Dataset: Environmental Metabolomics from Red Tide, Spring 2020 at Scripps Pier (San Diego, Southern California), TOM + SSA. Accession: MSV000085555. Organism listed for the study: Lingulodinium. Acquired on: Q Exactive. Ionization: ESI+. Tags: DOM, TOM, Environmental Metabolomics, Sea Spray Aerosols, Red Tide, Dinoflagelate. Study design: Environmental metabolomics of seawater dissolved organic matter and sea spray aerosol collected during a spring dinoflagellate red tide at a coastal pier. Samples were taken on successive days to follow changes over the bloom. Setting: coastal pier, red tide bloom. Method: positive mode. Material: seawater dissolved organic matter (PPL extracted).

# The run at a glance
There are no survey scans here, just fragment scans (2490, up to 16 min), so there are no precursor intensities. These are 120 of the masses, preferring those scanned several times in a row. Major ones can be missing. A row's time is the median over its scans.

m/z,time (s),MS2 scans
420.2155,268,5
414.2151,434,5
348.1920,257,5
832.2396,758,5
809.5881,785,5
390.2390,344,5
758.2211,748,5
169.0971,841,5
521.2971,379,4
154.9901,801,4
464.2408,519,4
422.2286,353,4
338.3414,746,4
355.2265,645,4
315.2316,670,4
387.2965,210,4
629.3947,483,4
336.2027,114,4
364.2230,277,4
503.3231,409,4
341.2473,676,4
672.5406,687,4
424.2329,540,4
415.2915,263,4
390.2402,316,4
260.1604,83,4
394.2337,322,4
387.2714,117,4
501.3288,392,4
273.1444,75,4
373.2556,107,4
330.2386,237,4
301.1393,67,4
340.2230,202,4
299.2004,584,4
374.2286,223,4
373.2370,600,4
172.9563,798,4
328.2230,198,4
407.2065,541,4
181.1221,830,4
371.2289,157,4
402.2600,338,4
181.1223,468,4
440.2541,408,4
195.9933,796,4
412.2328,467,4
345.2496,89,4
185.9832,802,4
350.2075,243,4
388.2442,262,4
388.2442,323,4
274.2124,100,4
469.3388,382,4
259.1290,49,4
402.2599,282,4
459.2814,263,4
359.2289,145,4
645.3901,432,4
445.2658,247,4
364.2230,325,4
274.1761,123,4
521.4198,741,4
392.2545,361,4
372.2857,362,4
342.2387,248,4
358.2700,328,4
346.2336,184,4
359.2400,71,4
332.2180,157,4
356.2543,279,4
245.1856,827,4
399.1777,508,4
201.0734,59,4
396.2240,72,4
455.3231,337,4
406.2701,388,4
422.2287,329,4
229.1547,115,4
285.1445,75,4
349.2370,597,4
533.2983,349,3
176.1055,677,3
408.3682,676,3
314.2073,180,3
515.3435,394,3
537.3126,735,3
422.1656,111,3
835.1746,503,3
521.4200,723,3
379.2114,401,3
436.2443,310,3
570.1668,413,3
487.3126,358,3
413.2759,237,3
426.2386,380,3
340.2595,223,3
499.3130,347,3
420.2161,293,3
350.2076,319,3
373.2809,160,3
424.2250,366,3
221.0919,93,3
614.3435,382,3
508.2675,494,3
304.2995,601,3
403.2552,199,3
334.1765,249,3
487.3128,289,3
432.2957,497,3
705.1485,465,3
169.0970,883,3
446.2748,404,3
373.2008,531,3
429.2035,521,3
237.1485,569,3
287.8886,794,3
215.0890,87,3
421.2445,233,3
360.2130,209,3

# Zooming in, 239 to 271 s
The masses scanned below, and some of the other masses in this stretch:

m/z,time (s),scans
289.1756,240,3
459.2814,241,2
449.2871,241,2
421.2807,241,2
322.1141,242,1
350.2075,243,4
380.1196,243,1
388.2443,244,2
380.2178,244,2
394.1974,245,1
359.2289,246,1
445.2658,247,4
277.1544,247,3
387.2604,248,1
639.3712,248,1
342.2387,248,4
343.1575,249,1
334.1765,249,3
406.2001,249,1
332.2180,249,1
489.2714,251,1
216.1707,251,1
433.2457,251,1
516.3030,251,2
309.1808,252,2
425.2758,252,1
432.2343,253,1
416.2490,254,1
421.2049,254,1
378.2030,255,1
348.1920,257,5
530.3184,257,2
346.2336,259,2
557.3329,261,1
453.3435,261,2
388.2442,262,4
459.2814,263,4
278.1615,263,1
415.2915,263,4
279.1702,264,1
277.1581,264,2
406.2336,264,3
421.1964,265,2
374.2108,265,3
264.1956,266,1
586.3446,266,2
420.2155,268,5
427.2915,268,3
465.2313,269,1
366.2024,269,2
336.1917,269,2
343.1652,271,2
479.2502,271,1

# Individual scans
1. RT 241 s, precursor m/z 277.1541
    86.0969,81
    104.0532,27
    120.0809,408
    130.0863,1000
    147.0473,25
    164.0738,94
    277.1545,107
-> Likely formula C15H20N2O3 ([M+H]+, ion C15H21N2O3+). Likely class: Carboxylic acids and derivatives.
Peak assignments: 277.1545 C15H21N2O3+ (precursor) | 130.0863 C6H12NO2+ (loss of C9H9NO) | 86.0969 C5H12N+ (loss of C10H9NO3)
Chance of each structure for C15H20N2O3 [M+H]+: COC(=O)C1CCCN1C(=O)C(N)Cc1ccccc1 (in silico): 14% | other: 86%

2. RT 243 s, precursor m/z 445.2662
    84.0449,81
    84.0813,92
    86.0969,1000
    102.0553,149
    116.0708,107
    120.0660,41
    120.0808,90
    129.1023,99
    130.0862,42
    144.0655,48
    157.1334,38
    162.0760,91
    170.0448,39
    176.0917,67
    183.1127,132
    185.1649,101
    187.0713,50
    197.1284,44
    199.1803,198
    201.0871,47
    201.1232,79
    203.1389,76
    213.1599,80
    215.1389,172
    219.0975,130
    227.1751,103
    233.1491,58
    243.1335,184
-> Likely formula C20H36N4O7 ([M+H]+, ion C20H37N4O7+).
Peak assignments: 243.1335 C11H19N2O4+ | 233.1491 C10H21N2O4+ | 227.1751 C12H23N2O2+ | 219.0975 C8H15N2O5+ | 215.1389 C10H19N2O3+ | 213.1599 C11H21N2O2+ | 203.1389 C9H19N2O3+ | 201.1232 C9H17N2O3+ | 201.0871 C8H13N2O4+ | 199.1803 C11H23N2O+ | 197.1284 C10H17N2O2+ | 187.0713 C7H11N2O4+ | 185.1649 C10H21N2O+ | 183.1127 C9H15N2O2+ | 176.0917 C7H14NO4+ | 162.0760 C6H12NO4+ | 144.0655 C6H10NO3+ | 130.0862 C6H12NO2+ | 129.1023 C6H13N2O+ | 116.0708 C5H10NO2+ | 102.0553 C4H8NO2+ | 86.0969 C5H12N+ | 84.0813 C5H10N+ | 84.0449 C4H6NO+

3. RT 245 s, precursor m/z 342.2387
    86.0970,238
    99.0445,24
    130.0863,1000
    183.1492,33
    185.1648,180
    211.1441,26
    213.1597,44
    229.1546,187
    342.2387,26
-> Ion formula C17H32N3O4+; adduct and structure open. Likely class: Carboxylic acids and derivatives. Possibly formed in the source.
Peak assignments: 342.2387 C17H32N3O4+ (precursor) | 229.1546 C11H21N2O3+ (loss of C6H11NO) | 213.1597 C11H21N2O2+ (loss of C6H11NO2) | 185.1648 C10H21N2O+ (loss of C7H11NO3) | 130.0863 C6H12NO2+ | 86.0970 C5H12N+

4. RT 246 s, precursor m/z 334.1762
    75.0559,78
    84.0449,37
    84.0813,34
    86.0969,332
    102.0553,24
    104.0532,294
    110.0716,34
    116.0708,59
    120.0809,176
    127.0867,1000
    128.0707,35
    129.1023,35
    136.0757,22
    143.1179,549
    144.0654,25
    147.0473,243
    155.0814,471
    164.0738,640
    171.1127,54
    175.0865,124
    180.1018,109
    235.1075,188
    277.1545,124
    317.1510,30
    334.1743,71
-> Ion formula probably C17H24N3O4+.
Peak assignments: 334.1743 C17H24N3O4+ (precursor) | 277.1545 C15H21N2O3+ (loss of C2H3NO) | 235.1075 C12H15N2O3+ (loss of C5H9NO) | 180.1018 C10H14NO2+ (loss of C7H10N2O2) | 175.0865 C10H11N2O+ (loss of C7H13NO3) | 171.1127 C8H15N2O2+ (loss of C9H9NO2) | 155.0814 C7H11N2O2+ (loss of C10H13NO2) | 143.1179 C7H15N2O+ (loss of C10H9NO3) | 127.0867 C6H11N2O+ | 116.0708 C5H10NO2+ | 86.0969 C5H12N+ | 75.0559 C2H7N2O+
Chance of each structure for C17H23N3O4 [M+H]+: COC(=O)C(Cc1ccccc1)NC(=O)C1CCCN1C(=O)CN (in silico): 12% | other: 88%

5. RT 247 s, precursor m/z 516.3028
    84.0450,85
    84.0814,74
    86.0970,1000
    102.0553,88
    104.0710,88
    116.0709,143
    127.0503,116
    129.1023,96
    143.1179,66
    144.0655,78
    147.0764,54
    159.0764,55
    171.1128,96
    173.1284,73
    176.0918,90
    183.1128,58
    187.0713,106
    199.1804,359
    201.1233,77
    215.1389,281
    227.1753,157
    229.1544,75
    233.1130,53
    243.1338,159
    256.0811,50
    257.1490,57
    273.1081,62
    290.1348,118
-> Ion formula probably C23H42N5O8+.
Peak assignments: 290.1348 C11H20N3O6+ | 273.1081 C11H17N2O6+ | 243.1338 C11H19N2O4+ | 233.1130 C9H17N2O5+ | 229.1544 C11H21N2O3+ | 227.1753 C12H23N2O2+ | 215.1389 C10H19N2O3+ | 201.1233 C9H17N2O3+ | 199.1804 C11H23N2O+ | 187.0713 C7H11N2O4+ | 183.1128 C9H15N2O2+ | 176.0918 C7H14NO4+ | 173.1284 C8H17N2O2+ | 171.1128 C8H15N2O2+ | 159.0764 C6H11N2O3+ | 147.0764 C5H11N2O3+ | 144.0655 C6H10NO3+ | 143.1179 C7H15N2O+ | 129.1023 C6H13N2O+ | 127.0503 C5H7N2O2+ | 116.0709 C5H10NO2+ | 104.0710 C4H10NO2+ | 102.0553 C4H8NO2+ | 86.0970 C5H12N+ | 84.0814 C5H10N+ | 84.0450 C4H6NO+

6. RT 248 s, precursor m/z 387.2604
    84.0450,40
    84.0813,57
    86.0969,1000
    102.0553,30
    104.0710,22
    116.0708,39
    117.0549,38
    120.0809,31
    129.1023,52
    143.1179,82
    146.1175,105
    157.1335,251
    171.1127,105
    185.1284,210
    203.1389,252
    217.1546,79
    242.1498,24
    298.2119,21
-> Likely formula C18H34N4O5 ([M+H]+, ion C18H35N4O5+).
Peak assignments: 217.1546 C10H21N2O3+ (loss of C8H14N2O2) | 203.1389 C9H19N2O3+ (loss of C9H16N2O2) | 185.1284 C9H17N2O2+ | 171.1127 C8H15N2O2+ | 157.1335 C8H17N2O+ | 146.1175 C7H16NO2+ | 143.1179 C7H15N2O+ | 129.1023 C6H13N2O+ | 86.0969 C5H12N+ | 84.0813 C5H10N+ | 84.0450 C4H6NO+

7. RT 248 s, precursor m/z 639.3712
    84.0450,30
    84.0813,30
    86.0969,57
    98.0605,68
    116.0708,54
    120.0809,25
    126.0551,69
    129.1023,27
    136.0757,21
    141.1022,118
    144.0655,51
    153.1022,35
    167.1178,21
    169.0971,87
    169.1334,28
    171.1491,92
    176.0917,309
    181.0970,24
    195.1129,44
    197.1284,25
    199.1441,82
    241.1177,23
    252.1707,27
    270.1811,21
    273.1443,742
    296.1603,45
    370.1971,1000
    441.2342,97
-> Ion formula probably C30H51N6O9+. This spectrum alone may not be enough to confirm it.
Peak assignments: 441.2342 C20H33N4O7+ (loss of C10H18N2O2) | 296.1603 C14H22N3O4+ | 273.1443 C12H21N2O5+ | 199.1441 C10H19N2O2+ | 195.1129 C10H15N2O2+ | 176.0917 C7H14NO4+ | 171.1491 C9H19N2O+ | 169.0971 C8H13N2O2+ | 144.0655 C6H10NO3+ | 141.1022 C7H13N2O+ | 126.0551 C6H8NO2+ | 116.0708 C5H10NO2+ | 98.0605 C5H8NO+ | 86.0969 C5H12N+

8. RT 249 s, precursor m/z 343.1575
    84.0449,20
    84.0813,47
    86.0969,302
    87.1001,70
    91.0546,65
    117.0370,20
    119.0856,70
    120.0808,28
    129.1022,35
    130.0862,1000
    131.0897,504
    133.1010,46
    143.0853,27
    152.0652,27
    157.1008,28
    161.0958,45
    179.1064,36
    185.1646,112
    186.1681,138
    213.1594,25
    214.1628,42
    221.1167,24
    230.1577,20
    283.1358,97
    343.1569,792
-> Low-mass fragments fit 130.0862 C6H12NO2+, 119.0856 C9H11+, 91.0546 C7H7+, 86.0969 C5H12N+. Commonly read as 86.0969 (leucine or isoleucine immonium), though other structures fit. Formula: undetermined. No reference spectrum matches.

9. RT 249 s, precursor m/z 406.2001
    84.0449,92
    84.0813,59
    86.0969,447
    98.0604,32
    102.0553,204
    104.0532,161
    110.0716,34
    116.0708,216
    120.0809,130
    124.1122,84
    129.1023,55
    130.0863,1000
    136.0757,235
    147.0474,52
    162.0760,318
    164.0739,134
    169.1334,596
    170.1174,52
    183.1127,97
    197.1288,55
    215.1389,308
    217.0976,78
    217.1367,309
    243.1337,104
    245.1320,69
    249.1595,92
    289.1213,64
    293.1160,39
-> Likely formula C17H31N3O6S ([M+H]+, ion C17H32N3O6S+). This scan alone may not settle the call.
Peak assignments: 289.1213 C12H21N2O4S+ (loss of C5H11NO2) | 249.1595 C14H21N2O2+ | 245.1320 C11H21N2O2S+ (loss of C6H11NO4) | 243.1337 C11H19N2O4+ (loss of C6H13NO2S) | 217.1367 C10H21N2OS+ (loss of C7H11NO5) | 217.0976 C12H13N2O2+ | 215.1389 C10H19N2O3+ (loss of C7H13NO3S) | 197.1288 C10H17N2O2+ | 183.1127 C9H15N2O2+ | 170.1174 C9H16NO2+ | 169.1334 C9H17N2O+ | 164.0739 C6H14NO2S+ | 162.0760 C6H12NO4+ | 147.0474 C6H11O2S+ | 136.0757 C8H10NO+ | 130.0863 C6H12NO2+ | 129.1023 C6H13N2O+ | 124.1122 C8H14N+ | 116.0708 C5H10NO2+ | 104.0532 C4H10NS+ | 102.0553 C4H8NO2+ | 86.0969 C5H12N+ | 84.0813 C5H10N+ | 84.0449 C4H6NO+

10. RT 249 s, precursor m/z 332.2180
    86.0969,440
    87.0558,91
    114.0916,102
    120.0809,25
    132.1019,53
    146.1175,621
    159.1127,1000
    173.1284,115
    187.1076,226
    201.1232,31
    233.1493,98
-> Likely formula C15H29N3O5 ([M+H]+, ion C15H30N3O5+).
Peak assignments: 233.1493 C10H21N2O4+ (loss of C5H9NO) | 187.1076 C8H15N2O3+ (loss of C7H15NO2) | 173.1284 C8H17N2O2+ (loss of C7H13NO3) | 159.1127 C7H15N2O2+ (loss of C8H15NO3) | 146.1175 C7H16NO2+ (loss of C8H14N2O3) | 132.1019 C6H14NO2+ | 114.0916 C6H12NO+ | 87.0558 C3H7N2O+ | 86.0969 C5H12N+

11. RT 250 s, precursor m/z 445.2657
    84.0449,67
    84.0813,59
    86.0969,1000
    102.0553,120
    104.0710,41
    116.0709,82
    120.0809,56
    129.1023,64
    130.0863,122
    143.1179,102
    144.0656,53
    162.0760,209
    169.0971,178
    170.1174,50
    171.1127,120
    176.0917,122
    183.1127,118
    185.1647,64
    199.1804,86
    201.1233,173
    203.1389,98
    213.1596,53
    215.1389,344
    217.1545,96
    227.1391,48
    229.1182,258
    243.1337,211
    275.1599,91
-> Likely formula C20H36N4O7 ([M+H]+, ion C20H37N4O7+).
Peak assignments: 275.1599 C12H23N2O5+ (loss of C8H14N2O2) | 243.1337 C11H19N2O4+ | 229.1182 C10H17N2O4+ | 227.1391 C11H19N2O3+ | 217.1545 C10H21N2O3+ | 215.1389 C10H19N2O3+ | 213.1596 C11H21N2O2+ | 203.1389 C9H19N2O3+ | 201.1233 C9H17N2O3+ | 199.1804 C11H23N2O+ | 185.1647 C10H21N2O+ | 183.1127 C9H15N2O2+ | 176.0917 C7H14NO4+ | 171.1127 C8H15N2O2+ | 170.1174 C9H16NO2+ | 169.0971 C8H13N2O2+ | 162.0760 C6H12NO4+ | 144.0656 C6H10NO3+ | 143.1179 C7H15N2O+ | 130.0863 C6H12NO2+ | 129.1023 C6H13N2O+ | 116.0709 C5H10NO2+ | 104.0710 C4H10NO2+ | 102.0553 C4H8NO2+ | 86.0969 C5H12N+ | 84.0813 C5H10N+ | 84.0449 C4H6NO+

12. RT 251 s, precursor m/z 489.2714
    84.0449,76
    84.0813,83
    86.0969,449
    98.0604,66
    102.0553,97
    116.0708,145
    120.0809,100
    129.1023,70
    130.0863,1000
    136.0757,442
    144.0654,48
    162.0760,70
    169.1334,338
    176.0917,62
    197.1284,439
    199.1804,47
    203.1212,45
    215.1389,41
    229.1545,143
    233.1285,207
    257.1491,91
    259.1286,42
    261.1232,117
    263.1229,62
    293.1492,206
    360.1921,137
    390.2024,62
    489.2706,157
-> Low-mass fragments fit 169.1334 C9H17N2O+, 136.0757 C8H10NO+, 130.0863 C6H12NO2+, 129.1023 C6H13N2O+, 116.0708 C5H10NO2+, 102.0553 C4H8NO2+, 98.0604 C5H8NO+, 86.0969 C5H12N+, 84.0813 C5H10N+, 84.0449 C4H6NO+. Commonly read as 136.0757 (tyrosine immonium), 86.0969 (leucine or isoleucine immonium), though other structures fit. Formula: undetermined. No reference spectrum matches.

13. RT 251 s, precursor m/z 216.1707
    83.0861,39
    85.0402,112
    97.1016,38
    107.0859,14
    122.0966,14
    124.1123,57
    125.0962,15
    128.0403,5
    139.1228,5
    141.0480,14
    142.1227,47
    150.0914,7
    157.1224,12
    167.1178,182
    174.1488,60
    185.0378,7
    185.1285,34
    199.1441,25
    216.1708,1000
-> Ion formula probably C10H22N3O2+.
Peak assignments: 216.1708 C10H22N3O2+ (precursor) | 199.1441 C10H19N2O2+ (loss of NH3) | 185.1285 C9H17N2O2+ (loss of CH5N) | 174.1488 C9H20NO2+ (loss of CH2N2) | 167.1178 C9H15N2O+ | 157.1224 C9H17O2+ (loss of CH5N3) | 142.1227 C8H16NO+ (loss of C2H6N2O) | 125.0962 C8H13O+ (loss of C2H9N3O) | 124.1123 C8H14N+ (loss of C2H8N2O2) | 122.0966 C8H12N+ | 107.0859 C8H11+ | 97.1016 C7H13+ (loss of C3H9N3O2) | 85.0402 C3H5N2O+ (loss of C7H17NO) | 83.0861 C6H11+ (loss of C4H11N3O2)
Chance of each structure for C10H21N3O2 [M+H]+: methyl 8-(diaminomethylideneamino)octanoate, COC(=O)CCCCCCCN=C(N)N: 12% | other: 88%

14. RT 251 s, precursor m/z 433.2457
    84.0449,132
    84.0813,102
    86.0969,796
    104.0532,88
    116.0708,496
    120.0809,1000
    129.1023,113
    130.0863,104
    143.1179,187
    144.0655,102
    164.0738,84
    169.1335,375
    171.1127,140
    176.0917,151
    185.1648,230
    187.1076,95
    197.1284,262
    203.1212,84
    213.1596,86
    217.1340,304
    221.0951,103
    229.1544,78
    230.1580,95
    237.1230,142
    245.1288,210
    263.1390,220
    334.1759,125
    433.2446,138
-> Ion formula probably C22H33N4O5+. This scan alone may not settle the call.
Peak assignments: 433.2446 C22H33N4O5+ (precursor) | 334.1759 C17H24N3O4+ (loss of C5H9NO) | 263.1390 C14H19N2O3+ (loss of C8H14N2O2) | 245.1288 C14H17N2O2+ (loss of C8H16N2O3) | 237.1230 C12H17N2O3+ (loss of C10H16N2O2) | 229.1544 C11H21N2O3+ | 221.0951 C14H11N3+• | 217.1340 C13H17N2O+ | 213.1596 C11H21N2O2+ | 197.1284 C10H17N2O2+ | 187.1076 C8H15N2O3+ | 185.1648 C10H21N2O+ | 176.0917 C7H14NO4+ | 171.1127 C8H15N2O2+ | 169.1335 C9H17N2O+ | 144.0655 C6H10NO3+ | 143.1179 C7H15N2O+ | 130.0863 C6H12NO2+ | 129.1023 C6H13N2O+ | 116.0708 C5H10NO2+ | 86.0969 C5H12N+ | 84.0813 C5H10N+ | 84.0449 C4H6NO+

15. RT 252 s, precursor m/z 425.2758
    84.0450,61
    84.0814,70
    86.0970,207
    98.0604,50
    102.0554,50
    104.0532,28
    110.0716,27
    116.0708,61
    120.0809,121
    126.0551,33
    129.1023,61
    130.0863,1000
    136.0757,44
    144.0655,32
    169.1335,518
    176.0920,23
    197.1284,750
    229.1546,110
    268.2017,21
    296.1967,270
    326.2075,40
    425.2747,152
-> Likely formula C21H36N4O5 ([M+H]+, ion C21H37N4O5+).
Peak assignments: 425.2747 C21H37N4O5+ (precursor) | 326.2075 C16H28N3O4+ (loss of C5H9NO) | 296.1967 C15H26N3O3+ (loss of C6H11NO2) | 229.1546 C11H21N2O3+ (loss of C10H16N2O2) | 197.1284 C10H17N2O2+ | 169.1335 C9H17N2O+ | 136.0757 C8H10NO+ | 130.0863 C6H12NO2+ | 129.1023 C6H13N2O+ | 116.0708 C5H10NO2+ | 102.0554 C4H8NO2+ | 98.0604 C5H8NO+ | 86.0970 C5H12N+ | 84.0814 C5H10N+ | 84.0450 C4H6NO+
Chance of each structure for C21H36N4O5 [M+H]+: COC(=O)C1CCCN1C(=O)C(NC(=O)C1CCCN1C(=O)C(N)C(C)C)C(C)C (in silico): 13% | COC(=O)C1CCCN1C(=O)C(NC(=O)C(NC(=O)C1CCCN1)C(C)C)C(C)C (in silico): 4% | other: 83%

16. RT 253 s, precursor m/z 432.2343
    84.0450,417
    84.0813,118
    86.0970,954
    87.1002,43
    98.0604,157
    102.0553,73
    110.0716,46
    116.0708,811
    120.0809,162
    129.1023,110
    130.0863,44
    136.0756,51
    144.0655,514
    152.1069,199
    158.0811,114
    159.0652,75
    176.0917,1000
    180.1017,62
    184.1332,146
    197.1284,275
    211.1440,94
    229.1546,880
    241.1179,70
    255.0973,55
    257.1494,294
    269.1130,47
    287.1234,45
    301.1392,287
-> Losses from the precursor: C8H13NO5 to 229.1546. Low-mass fragments fit 159.0652 C7H11O4+, 158.0811 C7H12NO3+, 152.1069 C9H14NO+, 144.0655 C6H10NO3+, 136.0756 C8H10NO+, 129.1023 C6H13N2O+, 116.0708 C5H10NO2+, 102.0553 C4H8NO2+, 98.0604 C5H8NO+, 86.0970 C5H12N+, 84.0813 C5H10N+, 84.0450 C4H6NO+. Commonly read as 86.0970 (leucine or isoleucine immonium), 84.0450 (glutamate or glutamine fragment), though other structures fit. Formula candidates: C19H34N3O8+ 0.22. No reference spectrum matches.

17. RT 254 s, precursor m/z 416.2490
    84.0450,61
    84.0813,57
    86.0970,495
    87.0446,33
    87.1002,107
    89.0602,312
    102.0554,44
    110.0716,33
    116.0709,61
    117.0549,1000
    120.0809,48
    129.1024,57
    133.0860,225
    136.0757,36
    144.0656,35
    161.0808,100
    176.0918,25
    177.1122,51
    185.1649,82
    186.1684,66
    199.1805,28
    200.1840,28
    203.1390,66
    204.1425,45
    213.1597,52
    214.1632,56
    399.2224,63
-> Ion formula C17H38NO10+; adduct and structure open. Likely class: Carboxylic acids and derivatives.
Peak assignments: 399.2224 C17H35O10+ (loss of NH3) | 177.1122 C8H17O4+ | 161.0808 C7H13O4+ | 133.0860 C6H13O3+ | 117.0549 C5H9O3+ | 89.0602 C4H9O2+

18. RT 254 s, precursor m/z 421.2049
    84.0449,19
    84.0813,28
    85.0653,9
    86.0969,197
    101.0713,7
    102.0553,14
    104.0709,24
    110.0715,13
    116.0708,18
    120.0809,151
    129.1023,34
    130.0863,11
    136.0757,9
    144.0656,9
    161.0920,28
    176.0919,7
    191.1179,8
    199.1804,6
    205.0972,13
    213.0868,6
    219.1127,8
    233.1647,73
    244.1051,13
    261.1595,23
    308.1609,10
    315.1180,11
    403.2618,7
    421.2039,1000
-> Low-mass fragments fit 161.0920 C6H13N2O3+, 130.0863 C6H12NO2+, 129.1023 C6H13N2O+, 116.0708 C5H10NO2+, 110.0715 C5H8N3+, 104.0709 C4H10NO2+, 102.0553 C4H8NO2+, 86.0969 C5H12N+, 84.0813 C5H10N+, 84.0449 C4H6NO+. Commonly read as 86.0969 (leucine or isoleucine immonium), though other structures fit. Formula: undetermined. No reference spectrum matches.

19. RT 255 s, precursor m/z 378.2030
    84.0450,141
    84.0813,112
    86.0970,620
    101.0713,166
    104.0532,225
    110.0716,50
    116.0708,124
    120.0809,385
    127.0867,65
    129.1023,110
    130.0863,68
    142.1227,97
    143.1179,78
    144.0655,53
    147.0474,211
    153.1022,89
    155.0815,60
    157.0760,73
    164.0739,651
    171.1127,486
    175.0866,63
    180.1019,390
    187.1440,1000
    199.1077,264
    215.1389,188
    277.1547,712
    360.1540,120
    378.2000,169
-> Low-mass fragments fit 171.1127 C8H15N2O2+, 157.0760 C10H9N2+, 155.0815 C7H11N2O2+, 153.1022 C8H13N2O+, 144.0655 C6H10NO3+, 143.1179 C7H15N2O+, 142.1227 C8H16NO+, 130.0863 C6H12NO2+, 129.1023 C6H13N2O+, 127.0867 C6H11N2O+, 116.0708 C5H10NO2+, 101.0713 C4H9N2O+, 86.0970 C5H12N+, 84.0813 C5H10N+, 84.0450 C4H6NO+. Commonly read as 86.0970 (leucine or isoleucine immonium), though other structures fit. Formula: undetermined. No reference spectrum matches.

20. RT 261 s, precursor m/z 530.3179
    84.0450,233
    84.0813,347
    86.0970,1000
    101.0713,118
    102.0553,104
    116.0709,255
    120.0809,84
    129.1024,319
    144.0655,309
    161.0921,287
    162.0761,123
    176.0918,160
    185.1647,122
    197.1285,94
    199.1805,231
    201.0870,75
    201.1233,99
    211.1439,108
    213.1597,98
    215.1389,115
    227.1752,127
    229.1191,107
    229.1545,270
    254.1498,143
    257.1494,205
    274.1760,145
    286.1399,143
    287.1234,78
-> Ion formula probably C24H44N5O8+. This scan alone may not settle the call.
Peak assignments: 286.1399 C12H20N3O5+ | 274.1760 C12H24N3O4+ | 257.1494 C12H21N2O4+ | 254.1498 C12H20N3O3+ | 229.1545 C11H21N2O3+ | 229.1191 C10H17N2O4+ | 227.1752 C12H23N2O2+ | 215.1389 C10H19N2O3+ | 213.1597 C11H21N2O2+ | 211.1439 C11H19N2O2+ | 201.1233 C9H17N2O3+ | 201.0870 C8H13N2O4+ | 199.1805 C11H23N2O+ | 197.1285 C10H17N2O2+ | 185.1647 C10H21N2O+ | 176.0918 C7H14NO4+ | 162.0761 C6H12NO4+ | 161.0921 C6H13N2O3+ | 144.0655 C6H10NO3+ | 129.1024 C6H13N2O+ | 116.0709 C5H10NO2+ | 102.0553 C4H8NO2+ | 101.0713 C4H9N2O+ | 86.0970 C5H12N+ | 84.0813 C5H10N+ | 84.0450 C4H6NO+

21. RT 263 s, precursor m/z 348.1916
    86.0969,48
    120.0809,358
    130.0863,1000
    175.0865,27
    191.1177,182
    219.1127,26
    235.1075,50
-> Likely formula C18H25N3O4 ([M+H]+, ion C18H26N3O4+).
Peak assignments: 235.1075 C12H15N2O3+ (loss of C6H11NO) | 191.1177 C11H15N2O+ (loss of C7H11NO3) | 130.0863 C6H12NO2+ | 86.0969 C5H12N+

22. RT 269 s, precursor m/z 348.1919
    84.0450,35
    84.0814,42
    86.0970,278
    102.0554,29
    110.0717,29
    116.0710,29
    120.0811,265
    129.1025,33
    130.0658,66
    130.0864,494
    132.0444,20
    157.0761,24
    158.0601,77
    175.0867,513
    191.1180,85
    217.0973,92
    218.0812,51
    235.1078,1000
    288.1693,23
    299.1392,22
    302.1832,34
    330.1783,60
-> Ion formula probably C18H26N3O4+. Another ion of the same compound would help confirm this.
Peak assignments: 235.1078 C12H15N2O3+ (loss of C6H11NO) | 218.0812 C12H12NO3+ (loss of C6H14N2O) | 217.0973 C12H13N2O2+ (loss of C6H13NO2) | 191.1180 C11H15N2O+ (loss of C7H11NO3) | 175.0867 C10H11N2O+ (loss of C8H15NO3) | 158.0601 C10H8NO+ (loss of C8H18N2O3) | 130.0864 C6H12NO2+ | 130.0658 C9H8N+ | 86.0970 C5H12N+ | 84.0814 C5H10N+

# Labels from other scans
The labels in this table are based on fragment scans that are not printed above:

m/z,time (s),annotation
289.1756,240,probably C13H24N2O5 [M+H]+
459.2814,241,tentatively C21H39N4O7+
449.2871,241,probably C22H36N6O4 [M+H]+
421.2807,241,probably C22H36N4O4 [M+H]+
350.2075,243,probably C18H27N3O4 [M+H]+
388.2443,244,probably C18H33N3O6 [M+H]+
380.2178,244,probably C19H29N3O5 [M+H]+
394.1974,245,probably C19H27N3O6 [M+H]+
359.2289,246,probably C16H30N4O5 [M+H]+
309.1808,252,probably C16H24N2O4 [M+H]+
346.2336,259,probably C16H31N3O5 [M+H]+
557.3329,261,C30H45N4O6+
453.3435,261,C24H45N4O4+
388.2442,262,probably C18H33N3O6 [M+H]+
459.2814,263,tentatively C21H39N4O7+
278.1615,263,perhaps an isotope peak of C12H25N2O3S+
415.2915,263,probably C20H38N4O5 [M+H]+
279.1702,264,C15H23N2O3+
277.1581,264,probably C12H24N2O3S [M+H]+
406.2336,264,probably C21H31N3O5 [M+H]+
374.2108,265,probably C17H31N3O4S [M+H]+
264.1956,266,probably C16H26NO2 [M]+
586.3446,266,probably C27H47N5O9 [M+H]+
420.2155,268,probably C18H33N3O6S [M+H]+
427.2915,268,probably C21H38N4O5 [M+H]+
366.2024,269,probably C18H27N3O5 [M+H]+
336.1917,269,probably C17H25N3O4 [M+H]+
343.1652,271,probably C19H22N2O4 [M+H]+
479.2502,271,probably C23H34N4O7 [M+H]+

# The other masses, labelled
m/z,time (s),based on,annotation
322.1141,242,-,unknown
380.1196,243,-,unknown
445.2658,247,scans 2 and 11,probably C20H36N4O7 [M+H]+
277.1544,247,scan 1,probably C15H20N2O3 [M+H]+
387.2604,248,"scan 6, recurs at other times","probably C18H34N4O5 [M+H]+ (perhaps background, or a peak's tail)"
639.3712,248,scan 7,tentatively C30H51N6O9+
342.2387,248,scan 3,C17H32N3O4+
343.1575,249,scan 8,unknown
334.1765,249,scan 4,tentatively C17H24N3O4+
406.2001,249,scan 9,probably C17H31N3O6S [M+H]+
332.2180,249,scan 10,probably C15H29N3O5 [M+H]+
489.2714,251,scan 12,unknown
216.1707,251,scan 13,tentatively C10H22N3O2+
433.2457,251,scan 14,tentatively C22H33N4O5+
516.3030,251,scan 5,tentatively C23H42N5O8+
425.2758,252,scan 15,probably C21H36N4O5 [M+H]+
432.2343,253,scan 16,unknown
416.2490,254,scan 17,C17H38NO10+
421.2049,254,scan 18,unknown
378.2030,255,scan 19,unknown
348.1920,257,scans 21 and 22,probably C18H25N3O4 [M+H]+
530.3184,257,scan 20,tentatively C24H44N5O8+
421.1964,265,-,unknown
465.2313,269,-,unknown